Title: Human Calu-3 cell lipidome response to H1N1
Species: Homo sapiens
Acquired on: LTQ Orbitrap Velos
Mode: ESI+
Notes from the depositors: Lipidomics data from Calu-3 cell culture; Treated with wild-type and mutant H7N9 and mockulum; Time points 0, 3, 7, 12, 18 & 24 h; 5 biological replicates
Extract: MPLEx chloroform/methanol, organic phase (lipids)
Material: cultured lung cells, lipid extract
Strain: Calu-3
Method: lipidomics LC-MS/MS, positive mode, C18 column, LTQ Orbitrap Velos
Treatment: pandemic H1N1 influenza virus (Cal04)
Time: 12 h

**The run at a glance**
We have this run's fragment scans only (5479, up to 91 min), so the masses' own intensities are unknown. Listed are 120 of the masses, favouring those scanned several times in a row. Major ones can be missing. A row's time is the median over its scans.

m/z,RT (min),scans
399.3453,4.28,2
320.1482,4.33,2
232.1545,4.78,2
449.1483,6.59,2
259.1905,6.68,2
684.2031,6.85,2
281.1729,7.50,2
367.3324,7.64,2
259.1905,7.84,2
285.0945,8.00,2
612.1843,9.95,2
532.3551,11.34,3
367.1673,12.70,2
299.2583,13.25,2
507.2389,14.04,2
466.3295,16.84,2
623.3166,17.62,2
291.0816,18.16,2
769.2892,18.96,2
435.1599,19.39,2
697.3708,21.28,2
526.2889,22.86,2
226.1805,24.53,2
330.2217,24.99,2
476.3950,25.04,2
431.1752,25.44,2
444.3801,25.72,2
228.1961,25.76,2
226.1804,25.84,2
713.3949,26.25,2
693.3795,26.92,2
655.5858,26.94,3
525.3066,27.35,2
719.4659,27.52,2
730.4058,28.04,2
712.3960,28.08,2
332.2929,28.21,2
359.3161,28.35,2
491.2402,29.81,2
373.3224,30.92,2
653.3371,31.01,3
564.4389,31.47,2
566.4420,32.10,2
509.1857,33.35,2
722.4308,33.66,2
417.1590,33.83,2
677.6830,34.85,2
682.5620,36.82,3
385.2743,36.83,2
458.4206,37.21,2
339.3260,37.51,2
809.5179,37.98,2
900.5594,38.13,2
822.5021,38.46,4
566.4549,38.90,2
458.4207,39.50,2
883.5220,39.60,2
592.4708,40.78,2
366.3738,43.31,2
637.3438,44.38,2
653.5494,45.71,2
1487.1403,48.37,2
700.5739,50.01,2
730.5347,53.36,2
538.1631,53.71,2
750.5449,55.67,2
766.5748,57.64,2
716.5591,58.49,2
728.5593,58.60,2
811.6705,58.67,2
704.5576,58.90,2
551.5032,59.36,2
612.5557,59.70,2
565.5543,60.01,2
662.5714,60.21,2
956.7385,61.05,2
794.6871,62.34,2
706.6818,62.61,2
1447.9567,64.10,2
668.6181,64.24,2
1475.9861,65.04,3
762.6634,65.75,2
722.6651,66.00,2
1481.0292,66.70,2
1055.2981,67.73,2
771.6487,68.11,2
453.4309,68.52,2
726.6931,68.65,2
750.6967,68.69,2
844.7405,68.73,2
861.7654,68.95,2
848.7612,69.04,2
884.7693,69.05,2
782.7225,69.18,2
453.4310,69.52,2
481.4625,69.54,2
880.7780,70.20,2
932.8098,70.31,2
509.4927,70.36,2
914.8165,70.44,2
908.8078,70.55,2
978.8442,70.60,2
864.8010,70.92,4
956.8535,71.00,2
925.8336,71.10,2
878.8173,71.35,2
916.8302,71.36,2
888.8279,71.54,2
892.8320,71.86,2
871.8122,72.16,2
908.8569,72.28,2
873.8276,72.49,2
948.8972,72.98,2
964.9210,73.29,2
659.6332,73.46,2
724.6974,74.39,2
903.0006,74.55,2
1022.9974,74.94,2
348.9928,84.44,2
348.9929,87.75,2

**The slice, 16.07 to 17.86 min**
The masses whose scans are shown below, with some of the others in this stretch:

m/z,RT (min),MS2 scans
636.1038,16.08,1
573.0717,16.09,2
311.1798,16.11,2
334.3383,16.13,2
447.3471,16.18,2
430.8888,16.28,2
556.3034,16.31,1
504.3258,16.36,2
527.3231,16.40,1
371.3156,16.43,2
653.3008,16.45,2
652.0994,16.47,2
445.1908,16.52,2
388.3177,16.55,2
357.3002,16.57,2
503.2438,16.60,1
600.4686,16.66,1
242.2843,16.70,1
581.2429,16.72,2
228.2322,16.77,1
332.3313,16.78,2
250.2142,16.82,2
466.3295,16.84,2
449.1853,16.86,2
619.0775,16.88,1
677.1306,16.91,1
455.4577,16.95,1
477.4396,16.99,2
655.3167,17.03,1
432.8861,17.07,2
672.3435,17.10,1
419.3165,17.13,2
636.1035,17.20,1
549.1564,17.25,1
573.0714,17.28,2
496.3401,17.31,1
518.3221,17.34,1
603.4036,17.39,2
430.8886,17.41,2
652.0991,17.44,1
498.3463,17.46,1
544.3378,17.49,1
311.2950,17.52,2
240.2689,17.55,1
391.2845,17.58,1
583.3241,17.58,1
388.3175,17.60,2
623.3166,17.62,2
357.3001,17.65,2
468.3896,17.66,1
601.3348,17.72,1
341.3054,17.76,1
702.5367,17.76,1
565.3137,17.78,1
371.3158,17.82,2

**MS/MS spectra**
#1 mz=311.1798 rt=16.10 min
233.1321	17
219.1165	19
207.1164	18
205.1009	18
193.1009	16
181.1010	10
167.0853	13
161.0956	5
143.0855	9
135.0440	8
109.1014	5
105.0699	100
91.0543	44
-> Mass differences fit C6H6 to 233.1321. Formula candidates: C24H23+, score 0.73; C16H27N2O2S+, score 0.19. Assuming C24H23+: peaks explained: 233.1321 C18H17+, 219.1165 C17H15+, 207.1164 C16H15+, 205.1009 C16H13+, 193.1009 C15H13+, 181.1010 C14H13+, 167.0853 C13H11+, 143.0855 C11H11+, 109.1014 C8H13+, 105.0699 C8H9+, 91.0543 C7H7+.

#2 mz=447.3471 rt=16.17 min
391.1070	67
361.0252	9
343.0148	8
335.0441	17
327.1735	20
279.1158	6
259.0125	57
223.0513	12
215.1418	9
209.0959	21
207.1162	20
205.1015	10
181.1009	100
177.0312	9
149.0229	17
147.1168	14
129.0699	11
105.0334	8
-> Tentative composition C28H47O4+. Class: Benzene and substituted derivatives.
Assigned peaks: 105.0334: C7H5O+; 129.0699: C10H9+; 147.1168: C11H15+; 149.0229: C8H5O3+; 181.1009: C14H13+; 205.1015: C16H13+; 207.1162: C16H15+; 209.0959: C15H13O+; 215.1418: C15H19O+

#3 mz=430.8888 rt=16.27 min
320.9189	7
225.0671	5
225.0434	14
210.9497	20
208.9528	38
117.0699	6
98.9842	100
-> Reads as inorganic or metal-containing ion. A better scan would help confirm this.

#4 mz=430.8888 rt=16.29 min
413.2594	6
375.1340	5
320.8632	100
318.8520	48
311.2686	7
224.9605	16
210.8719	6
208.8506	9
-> Reads as inorganic or metal-containing ion. A better scan would help confirm this.

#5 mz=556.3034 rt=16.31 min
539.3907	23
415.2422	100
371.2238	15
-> Tentative composition C28H47NO8P+.
Assigned peaks: 415.2422: C25H36O3P+

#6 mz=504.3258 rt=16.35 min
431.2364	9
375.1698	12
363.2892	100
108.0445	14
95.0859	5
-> Tentative composition C29H47NO4P+. A better scan would help confirm this.

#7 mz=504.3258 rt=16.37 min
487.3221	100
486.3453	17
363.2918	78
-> Tentative composition C29H47NO4P+. A better scan would help confirm this.
Assigned peaks: 487.3221: C29H46NO3P+•

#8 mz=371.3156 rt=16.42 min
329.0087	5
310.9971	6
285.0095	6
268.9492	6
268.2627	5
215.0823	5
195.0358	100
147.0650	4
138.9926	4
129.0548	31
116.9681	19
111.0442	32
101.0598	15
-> The ion is C22H43O4+. Much of the strong signal is not assigned to this ion.

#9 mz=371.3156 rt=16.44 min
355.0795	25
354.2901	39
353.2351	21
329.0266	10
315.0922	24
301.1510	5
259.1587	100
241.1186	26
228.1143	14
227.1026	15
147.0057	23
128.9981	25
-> The ion is C22H43O4+. A better scan would help confirm this. Much of the strong signal is not assigned to this ion.

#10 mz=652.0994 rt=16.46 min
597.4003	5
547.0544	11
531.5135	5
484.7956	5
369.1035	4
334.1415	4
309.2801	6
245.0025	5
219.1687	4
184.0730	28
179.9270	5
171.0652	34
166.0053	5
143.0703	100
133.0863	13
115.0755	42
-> By mass alone: 133.0863 C6H13O3+, 115.0755 C6H11O2+. Formula candidates: C23H26NO21+, score 0.41.

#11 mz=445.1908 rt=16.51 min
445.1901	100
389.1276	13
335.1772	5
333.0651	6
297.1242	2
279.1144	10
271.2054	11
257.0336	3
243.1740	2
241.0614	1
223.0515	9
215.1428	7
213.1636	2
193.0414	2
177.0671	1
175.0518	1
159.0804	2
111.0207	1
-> Mass differences fit C4H8 to 389.1276.

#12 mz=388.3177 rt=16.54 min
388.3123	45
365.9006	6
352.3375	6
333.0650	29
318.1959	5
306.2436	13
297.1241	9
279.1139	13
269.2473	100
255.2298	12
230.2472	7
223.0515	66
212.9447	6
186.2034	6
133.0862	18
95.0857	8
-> By mass alone: 133.0862 C6H13O3+, 95.0857 C7H11+.

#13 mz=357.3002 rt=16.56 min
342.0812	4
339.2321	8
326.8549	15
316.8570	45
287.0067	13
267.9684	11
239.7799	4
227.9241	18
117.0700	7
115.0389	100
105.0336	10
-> Tentative composition C21H41O4+.

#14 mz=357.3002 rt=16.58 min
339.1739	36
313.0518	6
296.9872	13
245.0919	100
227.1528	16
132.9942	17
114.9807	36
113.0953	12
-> Tentative composition C21H41O4+. Much of the strong signal is not assigned to this ion.

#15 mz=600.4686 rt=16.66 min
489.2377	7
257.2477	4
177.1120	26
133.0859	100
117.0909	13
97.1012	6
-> Likely Polidocanol, CCCCCCCCCCCCOCCOCCOCCOCCOCCOCCOCCOCCOCCO or a close isomer (C30H62O10, [M+NH4]+). Class: Organooxygen compounds.
Assigned peaks: 97.1012: C7H13+; 117.0909: C6H13O2+; 133.0859: C6H13O3+; 177.1120: C8H17O4+; 257.2477: C16H33O2+

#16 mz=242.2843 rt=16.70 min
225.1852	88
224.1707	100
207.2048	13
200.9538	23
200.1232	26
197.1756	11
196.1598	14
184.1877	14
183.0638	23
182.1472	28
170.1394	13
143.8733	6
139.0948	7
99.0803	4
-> Tentative composition C16H36N+. Much of the strong signal is not assigned to this ion.

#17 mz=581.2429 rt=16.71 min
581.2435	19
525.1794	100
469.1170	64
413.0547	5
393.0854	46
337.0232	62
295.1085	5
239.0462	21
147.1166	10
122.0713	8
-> Mass differences fit C4H8 to 525.1794. By mass alone: 147.1166 C11H15+.

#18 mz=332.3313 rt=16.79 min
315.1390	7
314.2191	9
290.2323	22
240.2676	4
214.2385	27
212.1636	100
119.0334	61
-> The ion is C23H42N+. A better scan would help confirm this.

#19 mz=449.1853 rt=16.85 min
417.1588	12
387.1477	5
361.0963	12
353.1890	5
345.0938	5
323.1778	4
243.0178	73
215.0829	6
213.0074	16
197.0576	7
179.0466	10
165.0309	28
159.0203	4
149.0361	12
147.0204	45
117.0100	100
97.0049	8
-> Tentative composition C20H35O7P2+.
Assigned peaks: 97.0049: CH6O3P+; 147.0204: C5H8O3P+; 149.0361: C5H10O3P+; 159.0203: C6H8O3P+; 165.0309: C5H10O4P+; 179.0466: C6H12O4P+; 213.0074: C5H11O5P2+; 215.0829: C10H16O3P+; 243.0178: C6H13O6P2+; 323.1778: C18H28O3P+; 353.1890: C19H30O4P+ (loss of CH5O3P); 361.0963: C15H23O6P2+ (loss of C5H12O); 387.1477: C18H29O5P2+ (loss of C2H6O2); 417.1588: C19H31O6P2+ (loss of CH4O)

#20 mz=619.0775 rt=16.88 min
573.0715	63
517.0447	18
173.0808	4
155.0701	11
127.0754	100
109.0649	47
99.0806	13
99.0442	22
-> Mass differences fit CH2O2 to 573.0715. Formula candidates: C16H28O23P+, score 0.88; C23H23O20+, score 0.08. The first would be C16H27O23P as [M+H]+. Assuming C16H28O23P+: assigned product ions: 573.0715 C15H26O21P+, 517.0447 C12H22O20P+, 173.0808 C8H13O4+, 155.0701 C8H11O3+, 127.0754 C7H11O2+, 109.0649 C7H9O+, 99.0806 C6H11O+, 99.0442 C5H7O2+.

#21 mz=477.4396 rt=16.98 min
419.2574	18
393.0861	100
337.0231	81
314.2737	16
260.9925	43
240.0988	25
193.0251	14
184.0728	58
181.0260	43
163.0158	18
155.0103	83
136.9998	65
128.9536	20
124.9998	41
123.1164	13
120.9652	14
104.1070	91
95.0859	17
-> By mass alone: 123.1164 C9H15+, 104.1070 C5H14NO+, 95.0859 C7H11+.

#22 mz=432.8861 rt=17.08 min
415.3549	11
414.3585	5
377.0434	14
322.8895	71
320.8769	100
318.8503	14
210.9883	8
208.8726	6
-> Reads as inorganic or metal-containing ion.

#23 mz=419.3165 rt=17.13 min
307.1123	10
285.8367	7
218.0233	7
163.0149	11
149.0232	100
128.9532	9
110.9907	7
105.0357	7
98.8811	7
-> Ion C26H43O4+, likely [M+H]+ of C26H42O4; structure open. Class: Benzene and substituted derivatives.
Candidates for C26H42O4 [M+H]+, with the chance of each: Diisononyl phthalate, CC(C)CCCCCCOC(=O)c1ccccc1C(=O)OCCCCCCC(C)C: 0.16; Octyl decyl phthalate, CCCCCCCCCCOC(=O)c1ccccc1C(=O)OCCCCCCCC: 0.04; none of these: 0.80
Assigned peaks: 149.0232: C8H5O3+

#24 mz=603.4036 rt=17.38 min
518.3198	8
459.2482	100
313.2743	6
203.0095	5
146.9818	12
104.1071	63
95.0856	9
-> By mass alone: 104.1071 C5H14NO+, 95.0856 C7H11+.

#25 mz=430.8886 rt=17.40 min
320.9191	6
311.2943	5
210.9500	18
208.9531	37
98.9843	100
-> Reads as inorganic or metal-containing ion.

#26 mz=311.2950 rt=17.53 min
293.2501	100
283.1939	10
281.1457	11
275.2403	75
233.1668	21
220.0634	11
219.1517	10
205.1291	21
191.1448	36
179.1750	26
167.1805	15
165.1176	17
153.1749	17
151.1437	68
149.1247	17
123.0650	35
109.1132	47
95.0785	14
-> Tentative composition C20H39O2+. Much of the strong signal is not assigned to this ion.

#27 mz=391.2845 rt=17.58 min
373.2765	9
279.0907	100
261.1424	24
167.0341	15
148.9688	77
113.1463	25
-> Tentative composition C24H39O4+. Much of the strong signal is not assigned to this ion.

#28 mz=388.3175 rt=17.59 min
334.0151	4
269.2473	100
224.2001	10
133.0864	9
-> By mass alone: 133.0864 C6H13O3+. Formula candidates: C20H42N3O4+, score 0.40.

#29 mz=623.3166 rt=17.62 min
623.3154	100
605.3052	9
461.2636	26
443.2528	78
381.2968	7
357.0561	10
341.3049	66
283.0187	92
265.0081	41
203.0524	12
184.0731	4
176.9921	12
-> A weak lead: LPI 18:0, C27H53O12P, [M+Na]+.
Assigned peaks: 176.9921: C3H7NaO5P+; 203.0524: C6H12NaO6+; 265.0081: C6H11NaO8P+; 283.0187: C6H13NaO9P+; 341.3049: C21H41O3+; 381.2968: C21H42NaO4+; 443.2528: C21H41NaO6P+; 461.2636: C21H43NaO7P+; 605.3052: C27H51NaO11P+ (loss of H2O); 623.3154: precursor

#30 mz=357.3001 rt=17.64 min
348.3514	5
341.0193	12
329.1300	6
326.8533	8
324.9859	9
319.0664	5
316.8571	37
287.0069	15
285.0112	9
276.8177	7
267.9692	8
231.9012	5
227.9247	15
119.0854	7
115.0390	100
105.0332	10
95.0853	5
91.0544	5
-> Tentative composition C21H41O4+.
Assigned peaks: 91.0544: C7H7+; 95.0853: C7H11+; 105.0332: C7H5O+; 115.0390: C5H7O3+; 119.0854: C9H11+

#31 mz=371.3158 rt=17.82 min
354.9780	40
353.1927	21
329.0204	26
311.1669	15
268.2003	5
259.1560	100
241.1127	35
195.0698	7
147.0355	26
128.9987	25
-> The ion is C22H43O4+. A better scan would help confirm this. Much of the strong signal is not assigned to this ion.

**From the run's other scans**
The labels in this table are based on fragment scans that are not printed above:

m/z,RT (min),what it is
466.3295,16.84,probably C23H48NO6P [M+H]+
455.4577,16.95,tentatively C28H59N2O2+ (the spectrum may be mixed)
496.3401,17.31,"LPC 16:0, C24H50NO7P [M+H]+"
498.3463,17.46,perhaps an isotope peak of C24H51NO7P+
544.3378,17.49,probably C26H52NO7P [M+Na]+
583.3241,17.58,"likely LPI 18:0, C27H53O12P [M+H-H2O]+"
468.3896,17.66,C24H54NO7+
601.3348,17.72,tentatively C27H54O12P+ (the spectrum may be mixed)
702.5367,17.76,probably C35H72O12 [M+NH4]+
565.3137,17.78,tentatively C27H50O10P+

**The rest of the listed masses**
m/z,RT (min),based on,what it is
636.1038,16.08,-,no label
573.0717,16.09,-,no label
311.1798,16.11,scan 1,no label
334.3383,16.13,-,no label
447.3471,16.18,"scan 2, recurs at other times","tentatively C28H47O4+ (perhaps background, or a peak's tail)"
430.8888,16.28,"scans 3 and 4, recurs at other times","probably an inorganic or metal-containing ion (perhaps background, or a peak's tail)"
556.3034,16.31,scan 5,tentatively C28H47NO8P+
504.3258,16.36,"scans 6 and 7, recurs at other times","tentatively C29H47NO4P+ (perhaps background, or a peak's tail)"
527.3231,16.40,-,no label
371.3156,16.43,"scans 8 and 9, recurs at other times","probably C22H43O4+ (the spectrum may be mixed) (perhaps background, or a peak's tail)"
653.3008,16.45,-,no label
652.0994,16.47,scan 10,no label
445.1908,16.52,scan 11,no label
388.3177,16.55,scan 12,no label
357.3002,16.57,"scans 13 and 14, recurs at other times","tentatively C21H41O4+ (perhaps background, or a peak's tail)"
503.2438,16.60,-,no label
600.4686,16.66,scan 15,"likely Polidocanol or an isomer, C30H62O10 [M+NH4]+, usually a lab contaminant"
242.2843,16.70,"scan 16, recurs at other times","tentatively C16H36N+ (the spectrum may be mixed) (perhaps background, or a peak's tail)"
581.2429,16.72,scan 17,no label
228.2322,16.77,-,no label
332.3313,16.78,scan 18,probably C23H42N+
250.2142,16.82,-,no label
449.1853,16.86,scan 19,tentatively C20H35O7P2+
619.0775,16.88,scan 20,no label
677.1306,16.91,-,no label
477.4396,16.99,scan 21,no label
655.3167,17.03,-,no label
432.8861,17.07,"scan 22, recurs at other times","probably an inorganic or metal-containing ion (perhaps background, or a peak's tail)"
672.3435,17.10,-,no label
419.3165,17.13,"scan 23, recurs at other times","probably C26H42O4 [M+H]+ (perhaps background, or a peak's tail)"
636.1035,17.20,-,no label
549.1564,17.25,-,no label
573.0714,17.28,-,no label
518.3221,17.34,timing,probably [M+Na]+ of the molecule that gives 496.3401 (LPC 16:0)
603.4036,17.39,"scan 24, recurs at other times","no label (perhaps background, or a peak's tail)"
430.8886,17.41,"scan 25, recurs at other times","probably an inorganic or metal-containing ion (perhaps background, or a peak's tail)"
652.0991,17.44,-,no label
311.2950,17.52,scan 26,tentatively C20H39O2+ (the spectrum may be mixed)
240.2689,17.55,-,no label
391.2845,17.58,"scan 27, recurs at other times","tentatively C24H39O4+ (the spectrum may be mixed) (perhaps background, or a peak's tail)"
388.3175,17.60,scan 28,no label
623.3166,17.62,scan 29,"tentatively LPI 18:0, C27H53O12P [M+Na]+"
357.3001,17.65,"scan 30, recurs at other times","tentatively C21H41O4+ (perhaps background, or a peak's tail)"
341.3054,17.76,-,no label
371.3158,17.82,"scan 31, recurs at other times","probably C22H43O4+ (the spectrum may be mixed) (perhaps background, or a peak's tail)"

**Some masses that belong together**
- At 17.31 min, 2 masses probably come from one molecule, LPC 16:0 (C24H50NO7P): 496.3401 [M+H]+ and 518.3221 [M+Na]+.